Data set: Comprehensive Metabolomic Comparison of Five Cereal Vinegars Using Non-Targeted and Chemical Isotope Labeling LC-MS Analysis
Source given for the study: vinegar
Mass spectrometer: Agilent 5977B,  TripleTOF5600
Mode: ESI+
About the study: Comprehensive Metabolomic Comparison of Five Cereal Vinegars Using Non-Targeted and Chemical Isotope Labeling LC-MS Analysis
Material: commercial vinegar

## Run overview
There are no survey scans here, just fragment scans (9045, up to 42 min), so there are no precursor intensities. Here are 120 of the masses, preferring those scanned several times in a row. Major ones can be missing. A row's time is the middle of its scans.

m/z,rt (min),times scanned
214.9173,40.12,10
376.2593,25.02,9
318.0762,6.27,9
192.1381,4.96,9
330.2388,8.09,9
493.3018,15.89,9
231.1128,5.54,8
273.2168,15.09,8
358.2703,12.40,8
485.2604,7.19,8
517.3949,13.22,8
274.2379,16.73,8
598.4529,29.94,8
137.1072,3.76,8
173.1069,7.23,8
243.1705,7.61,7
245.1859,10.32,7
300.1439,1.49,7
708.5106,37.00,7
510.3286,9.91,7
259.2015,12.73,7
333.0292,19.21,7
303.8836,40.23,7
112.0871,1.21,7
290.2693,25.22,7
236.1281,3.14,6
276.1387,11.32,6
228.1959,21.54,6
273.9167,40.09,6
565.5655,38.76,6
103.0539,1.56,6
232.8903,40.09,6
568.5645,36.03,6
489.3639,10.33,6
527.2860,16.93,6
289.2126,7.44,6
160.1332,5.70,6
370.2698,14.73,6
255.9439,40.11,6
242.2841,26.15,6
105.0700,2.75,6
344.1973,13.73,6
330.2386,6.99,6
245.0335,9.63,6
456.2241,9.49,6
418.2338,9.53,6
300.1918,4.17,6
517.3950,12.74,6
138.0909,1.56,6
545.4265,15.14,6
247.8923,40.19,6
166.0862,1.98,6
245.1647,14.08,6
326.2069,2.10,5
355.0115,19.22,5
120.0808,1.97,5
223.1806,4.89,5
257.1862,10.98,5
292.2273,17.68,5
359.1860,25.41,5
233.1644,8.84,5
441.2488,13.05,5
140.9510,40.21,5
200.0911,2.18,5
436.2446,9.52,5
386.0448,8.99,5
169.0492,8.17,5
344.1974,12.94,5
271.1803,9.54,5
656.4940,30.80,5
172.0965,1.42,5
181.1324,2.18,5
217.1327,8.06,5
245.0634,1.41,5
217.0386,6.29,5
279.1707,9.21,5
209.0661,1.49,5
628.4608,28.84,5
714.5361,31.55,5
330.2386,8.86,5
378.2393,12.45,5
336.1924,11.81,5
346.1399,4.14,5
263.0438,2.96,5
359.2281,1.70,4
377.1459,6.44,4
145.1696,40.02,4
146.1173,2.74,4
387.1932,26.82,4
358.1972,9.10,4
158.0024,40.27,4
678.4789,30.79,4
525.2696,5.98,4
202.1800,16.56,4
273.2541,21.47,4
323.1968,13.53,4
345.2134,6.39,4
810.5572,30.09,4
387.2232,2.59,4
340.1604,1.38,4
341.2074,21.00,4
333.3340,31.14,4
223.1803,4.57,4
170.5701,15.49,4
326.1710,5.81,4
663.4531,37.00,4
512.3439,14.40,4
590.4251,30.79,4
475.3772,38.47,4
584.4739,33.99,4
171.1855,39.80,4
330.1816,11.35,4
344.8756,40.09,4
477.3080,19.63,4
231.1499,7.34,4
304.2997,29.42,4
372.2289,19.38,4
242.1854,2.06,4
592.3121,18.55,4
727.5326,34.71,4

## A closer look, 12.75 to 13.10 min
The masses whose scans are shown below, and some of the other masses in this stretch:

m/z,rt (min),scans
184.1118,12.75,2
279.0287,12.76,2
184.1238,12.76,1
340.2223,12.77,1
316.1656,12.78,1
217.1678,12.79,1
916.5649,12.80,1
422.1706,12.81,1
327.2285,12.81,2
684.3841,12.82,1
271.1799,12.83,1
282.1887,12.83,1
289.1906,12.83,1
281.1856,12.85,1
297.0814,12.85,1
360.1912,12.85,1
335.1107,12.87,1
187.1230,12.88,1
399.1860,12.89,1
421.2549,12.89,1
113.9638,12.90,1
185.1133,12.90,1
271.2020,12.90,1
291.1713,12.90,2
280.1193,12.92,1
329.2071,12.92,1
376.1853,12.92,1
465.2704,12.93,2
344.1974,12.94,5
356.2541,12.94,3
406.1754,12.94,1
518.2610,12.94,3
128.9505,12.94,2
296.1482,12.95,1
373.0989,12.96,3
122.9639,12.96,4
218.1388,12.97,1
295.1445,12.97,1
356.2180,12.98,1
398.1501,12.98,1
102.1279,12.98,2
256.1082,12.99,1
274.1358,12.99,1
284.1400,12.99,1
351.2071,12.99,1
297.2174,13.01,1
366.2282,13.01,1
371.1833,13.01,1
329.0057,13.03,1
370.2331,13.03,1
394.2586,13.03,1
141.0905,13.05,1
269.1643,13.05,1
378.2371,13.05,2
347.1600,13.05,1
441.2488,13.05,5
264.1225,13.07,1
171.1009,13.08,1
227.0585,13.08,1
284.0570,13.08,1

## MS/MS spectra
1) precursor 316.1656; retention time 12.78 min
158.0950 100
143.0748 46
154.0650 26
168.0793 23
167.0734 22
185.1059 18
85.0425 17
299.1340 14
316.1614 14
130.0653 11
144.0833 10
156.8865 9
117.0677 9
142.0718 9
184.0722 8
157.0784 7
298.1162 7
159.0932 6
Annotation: Ion formula probably C17H22N3O3+.
Peaks: 130.0653 = C9H8N+ (C8H14N2O3 lost); 154.0650 = C11H8N+ (C6H14N2O3 lost); 167.0734 = C12H9N+•; 168.0793 = C9H12O3+•

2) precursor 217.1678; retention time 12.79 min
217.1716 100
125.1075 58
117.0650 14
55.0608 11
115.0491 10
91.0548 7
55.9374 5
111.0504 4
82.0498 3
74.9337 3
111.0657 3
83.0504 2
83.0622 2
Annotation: Small ions: 125.1075 C7H13N2+. No confident formula. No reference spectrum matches.

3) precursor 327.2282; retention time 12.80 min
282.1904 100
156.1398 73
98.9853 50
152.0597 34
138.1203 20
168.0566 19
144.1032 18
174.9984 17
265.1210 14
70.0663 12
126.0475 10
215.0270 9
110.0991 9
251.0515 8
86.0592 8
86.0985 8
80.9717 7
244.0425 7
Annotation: Small ions: 144.1032 C7H14NO2+, 86.0592 C4H8NO+, 70.0663 C4H8N+. No confident formula. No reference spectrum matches.

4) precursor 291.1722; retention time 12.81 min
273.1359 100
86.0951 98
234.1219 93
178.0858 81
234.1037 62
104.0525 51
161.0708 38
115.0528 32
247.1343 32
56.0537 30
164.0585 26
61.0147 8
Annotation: Ion formula probably C16H23N2O3+. This scan alone may not settle the call.

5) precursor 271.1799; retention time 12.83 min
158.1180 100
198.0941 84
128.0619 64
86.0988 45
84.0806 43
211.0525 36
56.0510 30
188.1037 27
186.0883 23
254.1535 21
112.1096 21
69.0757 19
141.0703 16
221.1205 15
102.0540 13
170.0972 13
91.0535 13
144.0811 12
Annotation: Ion formula probably C17H23N2O+. Much of the strong signal is not assigned to this ion.

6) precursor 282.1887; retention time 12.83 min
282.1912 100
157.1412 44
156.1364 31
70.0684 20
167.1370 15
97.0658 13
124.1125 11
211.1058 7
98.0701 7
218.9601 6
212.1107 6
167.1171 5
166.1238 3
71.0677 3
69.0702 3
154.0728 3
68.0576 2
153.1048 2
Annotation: Ion formula probably C15H25N2O3+. The selected precursor is its M+1 isotope peak.

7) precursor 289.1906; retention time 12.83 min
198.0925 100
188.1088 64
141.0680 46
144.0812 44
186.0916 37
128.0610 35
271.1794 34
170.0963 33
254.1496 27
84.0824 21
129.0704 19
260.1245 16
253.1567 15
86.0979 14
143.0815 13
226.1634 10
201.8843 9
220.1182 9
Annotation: Ion C17H25N2O2+, likely [M+H]+ of C17H24N2O2; structure open.

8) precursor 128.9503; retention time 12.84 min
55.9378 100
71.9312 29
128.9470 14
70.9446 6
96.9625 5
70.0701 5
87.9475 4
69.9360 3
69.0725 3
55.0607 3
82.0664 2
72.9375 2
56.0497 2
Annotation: Reads as inorganic or metal-containing ion.

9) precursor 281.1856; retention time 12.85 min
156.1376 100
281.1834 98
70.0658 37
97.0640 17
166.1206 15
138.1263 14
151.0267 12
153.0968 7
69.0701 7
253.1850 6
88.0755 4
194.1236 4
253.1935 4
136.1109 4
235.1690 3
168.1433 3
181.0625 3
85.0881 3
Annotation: Small ions: 70.0658 C4H8N+, 69.0701 C5H9+. Tentative formulas, best first: C15H25N2O3+ 0.48. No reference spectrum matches.

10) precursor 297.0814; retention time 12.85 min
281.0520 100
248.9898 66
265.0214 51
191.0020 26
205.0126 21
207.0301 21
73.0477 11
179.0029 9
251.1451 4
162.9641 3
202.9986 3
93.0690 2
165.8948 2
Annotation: Reads as siloxane background ion.

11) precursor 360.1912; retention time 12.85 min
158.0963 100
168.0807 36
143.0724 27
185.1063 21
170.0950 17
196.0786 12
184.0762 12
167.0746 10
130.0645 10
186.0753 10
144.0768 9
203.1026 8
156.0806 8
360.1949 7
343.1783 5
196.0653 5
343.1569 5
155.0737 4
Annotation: Ion C19H26N3O4+, likely [M+H]+ of C19H25N3O4; structure open.
Peaks: 130.0645 = C9H8N+; 143.0724 = C10H9N+•; 156.0806 = C11H10N+; 158.0963 = C11H12N+; 168.0807 = C12H10N+ (C7H16N2O4 lost); 184.0762 = C12H10NO+ (C7H16N2O3 lost); 185.1063 = C12H13N2+ (C7H13NO4 lost); 186.0753 = C8H12NO4+ (C11H14N2 lost); 203.1026 = C8H15N2O4+ (C11H11N lost); 360.1949 = C19H26N3O4+ (precursor)
Chance of each structure for C19H25N3O4 [M+H]+: CCOC(=O)C(NC(=O)C1Cc2c([nH]c3ccccc23)C(C)N1)C(C)O (in silico), p=18%; something else, p=82%

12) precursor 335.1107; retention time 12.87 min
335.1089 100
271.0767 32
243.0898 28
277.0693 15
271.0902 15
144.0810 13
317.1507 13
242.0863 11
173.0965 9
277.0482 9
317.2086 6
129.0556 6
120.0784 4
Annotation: Small ions: 144.0810 C10H10N+, 129.0556 C6H9O3+. No confident formula. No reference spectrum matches.

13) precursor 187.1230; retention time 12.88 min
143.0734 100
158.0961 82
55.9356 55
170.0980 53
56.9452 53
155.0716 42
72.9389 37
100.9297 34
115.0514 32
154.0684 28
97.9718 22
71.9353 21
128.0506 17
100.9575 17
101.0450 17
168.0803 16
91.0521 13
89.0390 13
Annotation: Ion C12H15N2+, likely [M+H]+ of C12H14N2; structure open. Much of the strong signal is not assigned to this ion.

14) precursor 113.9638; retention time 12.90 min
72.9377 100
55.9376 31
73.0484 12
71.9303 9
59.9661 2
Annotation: Reads as inorganic or metal-containing ion.

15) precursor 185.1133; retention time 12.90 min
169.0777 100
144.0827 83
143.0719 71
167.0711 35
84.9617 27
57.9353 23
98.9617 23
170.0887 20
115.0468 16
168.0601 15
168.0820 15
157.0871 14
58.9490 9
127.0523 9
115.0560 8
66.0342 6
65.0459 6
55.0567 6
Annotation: No confident formula. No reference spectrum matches.

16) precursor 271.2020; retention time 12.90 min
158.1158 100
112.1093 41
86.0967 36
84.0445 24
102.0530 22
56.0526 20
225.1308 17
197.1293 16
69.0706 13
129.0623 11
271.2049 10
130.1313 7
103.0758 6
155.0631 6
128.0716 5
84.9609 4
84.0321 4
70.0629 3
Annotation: Small ions: 128.0716 C6H10NO2+, 86.0967 C5H12N+, 84.0445 C4H6NO+, 69.0706 C5H9+. No confident formula. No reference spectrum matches.

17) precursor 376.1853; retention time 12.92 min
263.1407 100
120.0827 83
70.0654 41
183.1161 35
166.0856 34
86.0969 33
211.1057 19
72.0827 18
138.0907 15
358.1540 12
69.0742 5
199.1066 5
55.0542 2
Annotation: Ion C19H26N3O5+, likely [M+H]+ of C19H25N3O5; structure open. Class: Polypeptides.
Peaks: 70.0654 = C4H8N+; 86.0969 = C5H12N+; 138.0907 = C8H12NO+; 166.0856 = C9H12NO2+; 183.1161 = C14H15+ (C5H11N3O5 lost); 263.1407 = C14H19N2O3+ (C5H7NO2 lost); 358.1540 = C19H22N2O5+•
Chance of each structure for C19H25N3O5 [M+H]+: CC(=O)NC(C)C(=O)N1CCCC1C(=O)NC(Cc1ccccc1)C(=O)O (in silico), p=16%; something else, p=84%

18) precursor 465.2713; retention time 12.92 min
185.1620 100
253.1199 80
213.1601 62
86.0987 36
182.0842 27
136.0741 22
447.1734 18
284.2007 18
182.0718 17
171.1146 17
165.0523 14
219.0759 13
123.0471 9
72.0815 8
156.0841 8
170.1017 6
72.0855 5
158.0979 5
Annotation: Small ions: 158.0979 C11H12N+, 72.0815 C4H10N+. No confident formula. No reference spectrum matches.

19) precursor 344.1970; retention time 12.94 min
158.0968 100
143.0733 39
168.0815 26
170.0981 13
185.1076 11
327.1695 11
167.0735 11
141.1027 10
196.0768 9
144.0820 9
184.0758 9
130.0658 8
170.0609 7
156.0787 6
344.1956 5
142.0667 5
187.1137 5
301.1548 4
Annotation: Ion C19H26N3O3+, likely [M+H]+ of C19H25N3O3; structure open.
Peaks: 130.0658 = C9H8N+; 141.1027 = C7H13N2O+; 143.0733 = C10H9N+•; 144.0820 = C10H10N+; 158.0968 = C11H12N+ (C8H14N2O3 lost); 167.0735 = C12H9N+•; 168.0815 = C12H10N+ (C7H16N2O3 lost); 170.0609 = C11H8NO+ (C8H18N2O2 lost); 184.0758 = C12H10NO+ (C7H16N2O2 lost); 185.1076 = C12H13N2+ (C7H13NO3 lost); 196.0768 = C13H10NO+ (C6H16N2O2 lost); 301.1548 = C17H21N2O3+ (C2H5N lost); 327.1695 = C19H23N2O3+ (NH3 lost); 344.1956 = C19H26N3O3+ (precursor)
Chance of each structure for C19H25N3O3 [M+H]+: CC(C)CC(NC(=O)C1Cc2c([nH]c3ccccc23)C(C)N1)C(=O)O (in silico), p=8%; CCC(C)C(NC(=O)C1Cc2c([nH]c3ccccc23)C(C)N1)C(=O)O (in silico), p=5%; something else, p=87%

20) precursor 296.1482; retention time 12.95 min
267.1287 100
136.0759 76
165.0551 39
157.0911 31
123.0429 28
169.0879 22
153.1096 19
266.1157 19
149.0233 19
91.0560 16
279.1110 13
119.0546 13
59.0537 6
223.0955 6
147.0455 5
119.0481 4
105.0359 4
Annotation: The ion is C15H22NO5+.

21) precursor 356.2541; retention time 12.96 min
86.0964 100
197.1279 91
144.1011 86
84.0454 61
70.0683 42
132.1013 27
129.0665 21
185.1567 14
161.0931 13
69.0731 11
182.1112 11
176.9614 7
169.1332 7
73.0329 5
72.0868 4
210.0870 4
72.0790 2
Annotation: Ion C18H34N3O4+, likely [M+H]+ of C18H33N3O4; structure open.
Peaks: 84.0454 = C4H6NO+; 86.0964 = C5H12N+; 129.0665 = C5H9N2O2+; 132.1013 = C6H14NO2+; 144.1011 = C7H14NO2+; 161.0931 = C6H13N2O3+ (C12H21NO lost); 169.1332 = C9H17N2O+ (C9H17NO3 lost); 197.1279 = C10H17N2O2+ (C8H17NO2 lost)
Chance of each structure for C18H33N3O4 [M+H]+: CCOC(=O)C1CCCN1C(=O)C(NC(=O)C(N)C(C)C)C(C)CC (in silico), p=10%; CCOC(=O)C1CCCN1C(=O)C(NC(=O)C(N)CC(C)C)C(C)C (in silico), p=3%; CCOC(=O)C1CCCN1C(=O)C(CC(C)C)NC(=O)C(N)C(C)C (in silico), p=3%; something else, p=84%

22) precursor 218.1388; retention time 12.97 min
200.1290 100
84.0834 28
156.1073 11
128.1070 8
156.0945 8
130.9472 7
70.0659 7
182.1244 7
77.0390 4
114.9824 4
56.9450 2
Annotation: Ion formula probably C10H20NO4+. Another ion of the same compound would help confirm this.
Peaks: 70.0659 = C4H8N+ (C6H12O4 lost); 77.0390 = C6H5+; 128.1070 = C7H14NO+ (C3H6O3 lost); 200.1290 = C10H18NO3+ (H2O lost)

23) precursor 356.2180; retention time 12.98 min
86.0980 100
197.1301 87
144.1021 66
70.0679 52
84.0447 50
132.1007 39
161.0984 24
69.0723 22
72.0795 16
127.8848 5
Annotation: The ion is C17H30N3O5+. This scan alone may not settle the call.

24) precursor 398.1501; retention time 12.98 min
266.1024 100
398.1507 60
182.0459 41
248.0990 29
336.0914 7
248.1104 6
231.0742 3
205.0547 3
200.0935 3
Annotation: Likely 2-Methylthioribosyl-trans-zeatin, CSc1nc(NCC=C(C)CO)c2ncn(C3OC(CO)C(O)C3O)c2n1 (C16H23N5O5S, [M+H]+).
Peaks: 248.0990 = C7H14N5O5+ (C9H10S lost); 248.1104 = C14H18NOS+ (C2H6N4O4 lost); 398.1507 = C16H24N5O5S+ (precursor)
Chance of each structure for C16H23N5O5S [M+H]+: 2-Methylthioribosyl-trans-zeatin, CSc1nc(NCC=C(C)CO)c2ncn(C3OC(CO)C(O)C3O)c2n1, p=70%; something else, p=30%

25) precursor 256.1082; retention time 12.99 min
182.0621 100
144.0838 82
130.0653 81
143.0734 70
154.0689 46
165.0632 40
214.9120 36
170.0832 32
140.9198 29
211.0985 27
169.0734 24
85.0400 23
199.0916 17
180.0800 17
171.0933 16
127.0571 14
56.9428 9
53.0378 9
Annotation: Small ions: 130.0653 C9H8N+, 85.0400 C3H5N2O+. No confident formula. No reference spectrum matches.

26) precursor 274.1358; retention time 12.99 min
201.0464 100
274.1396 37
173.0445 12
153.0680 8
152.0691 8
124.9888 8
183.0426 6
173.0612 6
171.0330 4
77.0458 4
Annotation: Tentative formulas, best first: C17H21ClN+ 0.17. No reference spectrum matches.

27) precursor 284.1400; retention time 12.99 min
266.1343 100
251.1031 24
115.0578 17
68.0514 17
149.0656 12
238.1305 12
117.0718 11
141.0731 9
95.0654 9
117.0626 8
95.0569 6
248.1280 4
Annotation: Ion formula probably C16H18N3O2+. Much of the strong signal is not assigned to this ion.

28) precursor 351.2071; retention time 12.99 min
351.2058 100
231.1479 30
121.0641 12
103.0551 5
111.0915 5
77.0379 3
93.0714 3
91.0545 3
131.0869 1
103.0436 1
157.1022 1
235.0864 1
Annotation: The ion is C22H27N2O2+.

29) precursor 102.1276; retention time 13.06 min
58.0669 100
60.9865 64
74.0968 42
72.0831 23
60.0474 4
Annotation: Ion formula probably C6H16N+. This spectrum alone may not be enough to confirm it. Much of the strong signal is not assigned to this ion.

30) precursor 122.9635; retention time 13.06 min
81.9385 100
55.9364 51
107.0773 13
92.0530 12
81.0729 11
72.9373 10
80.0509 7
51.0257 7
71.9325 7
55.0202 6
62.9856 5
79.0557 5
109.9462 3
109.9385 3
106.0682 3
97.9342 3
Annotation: Reads as inorganic or metal-containing ion.

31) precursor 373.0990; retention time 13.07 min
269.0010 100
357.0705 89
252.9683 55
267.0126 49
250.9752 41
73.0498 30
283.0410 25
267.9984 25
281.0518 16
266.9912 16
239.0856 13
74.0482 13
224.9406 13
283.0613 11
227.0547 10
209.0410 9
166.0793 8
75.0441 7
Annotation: Small ions: 75.0441 C3H7O2+. No confident formula. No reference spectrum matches.

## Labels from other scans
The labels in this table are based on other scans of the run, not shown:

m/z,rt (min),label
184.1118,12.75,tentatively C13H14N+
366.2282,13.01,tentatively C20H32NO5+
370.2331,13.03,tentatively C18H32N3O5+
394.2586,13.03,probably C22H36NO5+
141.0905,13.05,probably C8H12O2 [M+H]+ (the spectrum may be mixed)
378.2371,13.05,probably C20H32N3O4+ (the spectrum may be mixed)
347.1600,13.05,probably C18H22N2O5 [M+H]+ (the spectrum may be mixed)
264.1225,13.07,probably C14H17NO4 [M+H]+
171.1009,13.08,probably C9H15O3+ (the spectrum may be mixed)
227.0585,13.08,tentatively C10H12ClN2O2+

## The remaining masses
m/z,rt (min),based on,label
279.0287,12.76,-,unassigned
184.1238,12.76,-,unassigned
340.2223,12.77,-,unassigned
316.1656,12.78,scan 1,tentatively C17H22N3O3+
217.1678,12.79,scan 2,unassigned
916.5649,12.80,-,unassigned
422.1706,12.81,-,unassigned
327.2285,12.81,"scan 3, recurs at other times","unassigned (perhaps background, or a peak's tail)"
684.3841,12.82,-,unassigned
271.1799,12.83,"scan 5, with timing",probably [M+H-H2O]+ of the molecule that gives 289.1906 (C17H24N2O2)
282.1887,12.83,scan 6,perhaps an isotope peak of C15H25N2O3+
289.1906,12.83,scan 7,probably C17H24N2O2 [M+H]+
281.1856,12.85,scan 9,unassigned
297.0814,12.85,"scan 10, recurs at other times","probably a siloxane background ion (perhaps background, or a peak's tail)"
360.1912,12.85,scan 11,probably C19H25N3O4 [M+H]+
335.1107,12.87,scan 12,unassigned
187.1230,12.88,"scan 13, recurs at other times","probably C12H14N2 [M+H]+ (the spectrum may be mixed) (perhaps background, or a peak's tail)"
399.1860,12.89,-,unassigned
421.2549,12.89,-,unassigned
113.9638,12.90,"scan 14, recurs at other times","probably an inorganic or metal-containing ion (perhaps background, or a peak's tail)"
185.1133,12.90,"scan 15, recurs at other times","unassigned (perhaps background, or a peak's tail)"
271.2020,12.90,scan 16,unassigned
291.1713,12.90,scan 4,tentatively C16H23N2O3+
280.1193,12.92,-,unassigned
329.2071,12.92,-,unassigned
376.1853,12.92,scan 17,probably C19H25N3O5 [M+H]+
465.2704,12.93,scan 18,unassigned
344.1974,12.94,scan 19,probably C19H25N3O3 [M+H]+
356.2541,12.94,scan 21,probably C18H33N3O4 [M+H]+
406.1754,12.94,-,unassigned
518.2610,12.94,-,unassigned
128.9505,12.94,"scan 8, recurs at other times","probably an inorganic or metal-containing ion (perhaps background, or a peak's tail)"
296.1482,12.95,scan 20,probably C15H22NO5+
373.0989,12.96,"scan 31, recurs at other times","unassigned (perhaps background, or a peak's tail)"
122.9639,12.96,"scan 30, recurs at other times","probably an inorganic or metal-containing ion (perhaps background, or a peak's tail)"
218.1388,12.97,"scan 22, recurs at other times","tentatively C10H20NO4+ (perhaps background, or a peak's tail)"
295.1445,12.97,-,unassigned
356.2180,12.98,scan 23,probably C17H30N3O5+
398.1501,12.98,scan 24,"likely 2-Methylthioribosyl-trans-zeatin, C16H23N5O5S [M+H]+"
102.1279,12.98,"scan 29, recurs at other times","tentatively C6H16N+ (the spectrum may be mixed) (perhaps background, or a peak's tail)"
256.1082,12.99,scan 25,unassigned
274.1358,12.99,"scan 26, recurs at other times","unassigned (perhaps background, or a peak's tail)"
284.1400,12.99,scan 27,tentatively C16H18N3O2+ (the spectrum may be mixed)
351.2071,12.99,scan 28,probably C22H27N2O2+
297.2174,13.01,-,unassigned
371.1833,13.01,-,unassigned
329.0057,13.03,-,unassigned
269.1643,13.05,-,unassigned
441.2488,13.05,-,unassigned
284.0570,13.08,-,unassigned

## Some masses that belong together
- At 12.83 min, 2 masses probably come from one molecule, C17H24N2O2: 289.1906 [M+H]+ and 271.1799 [M+H-H2O]+.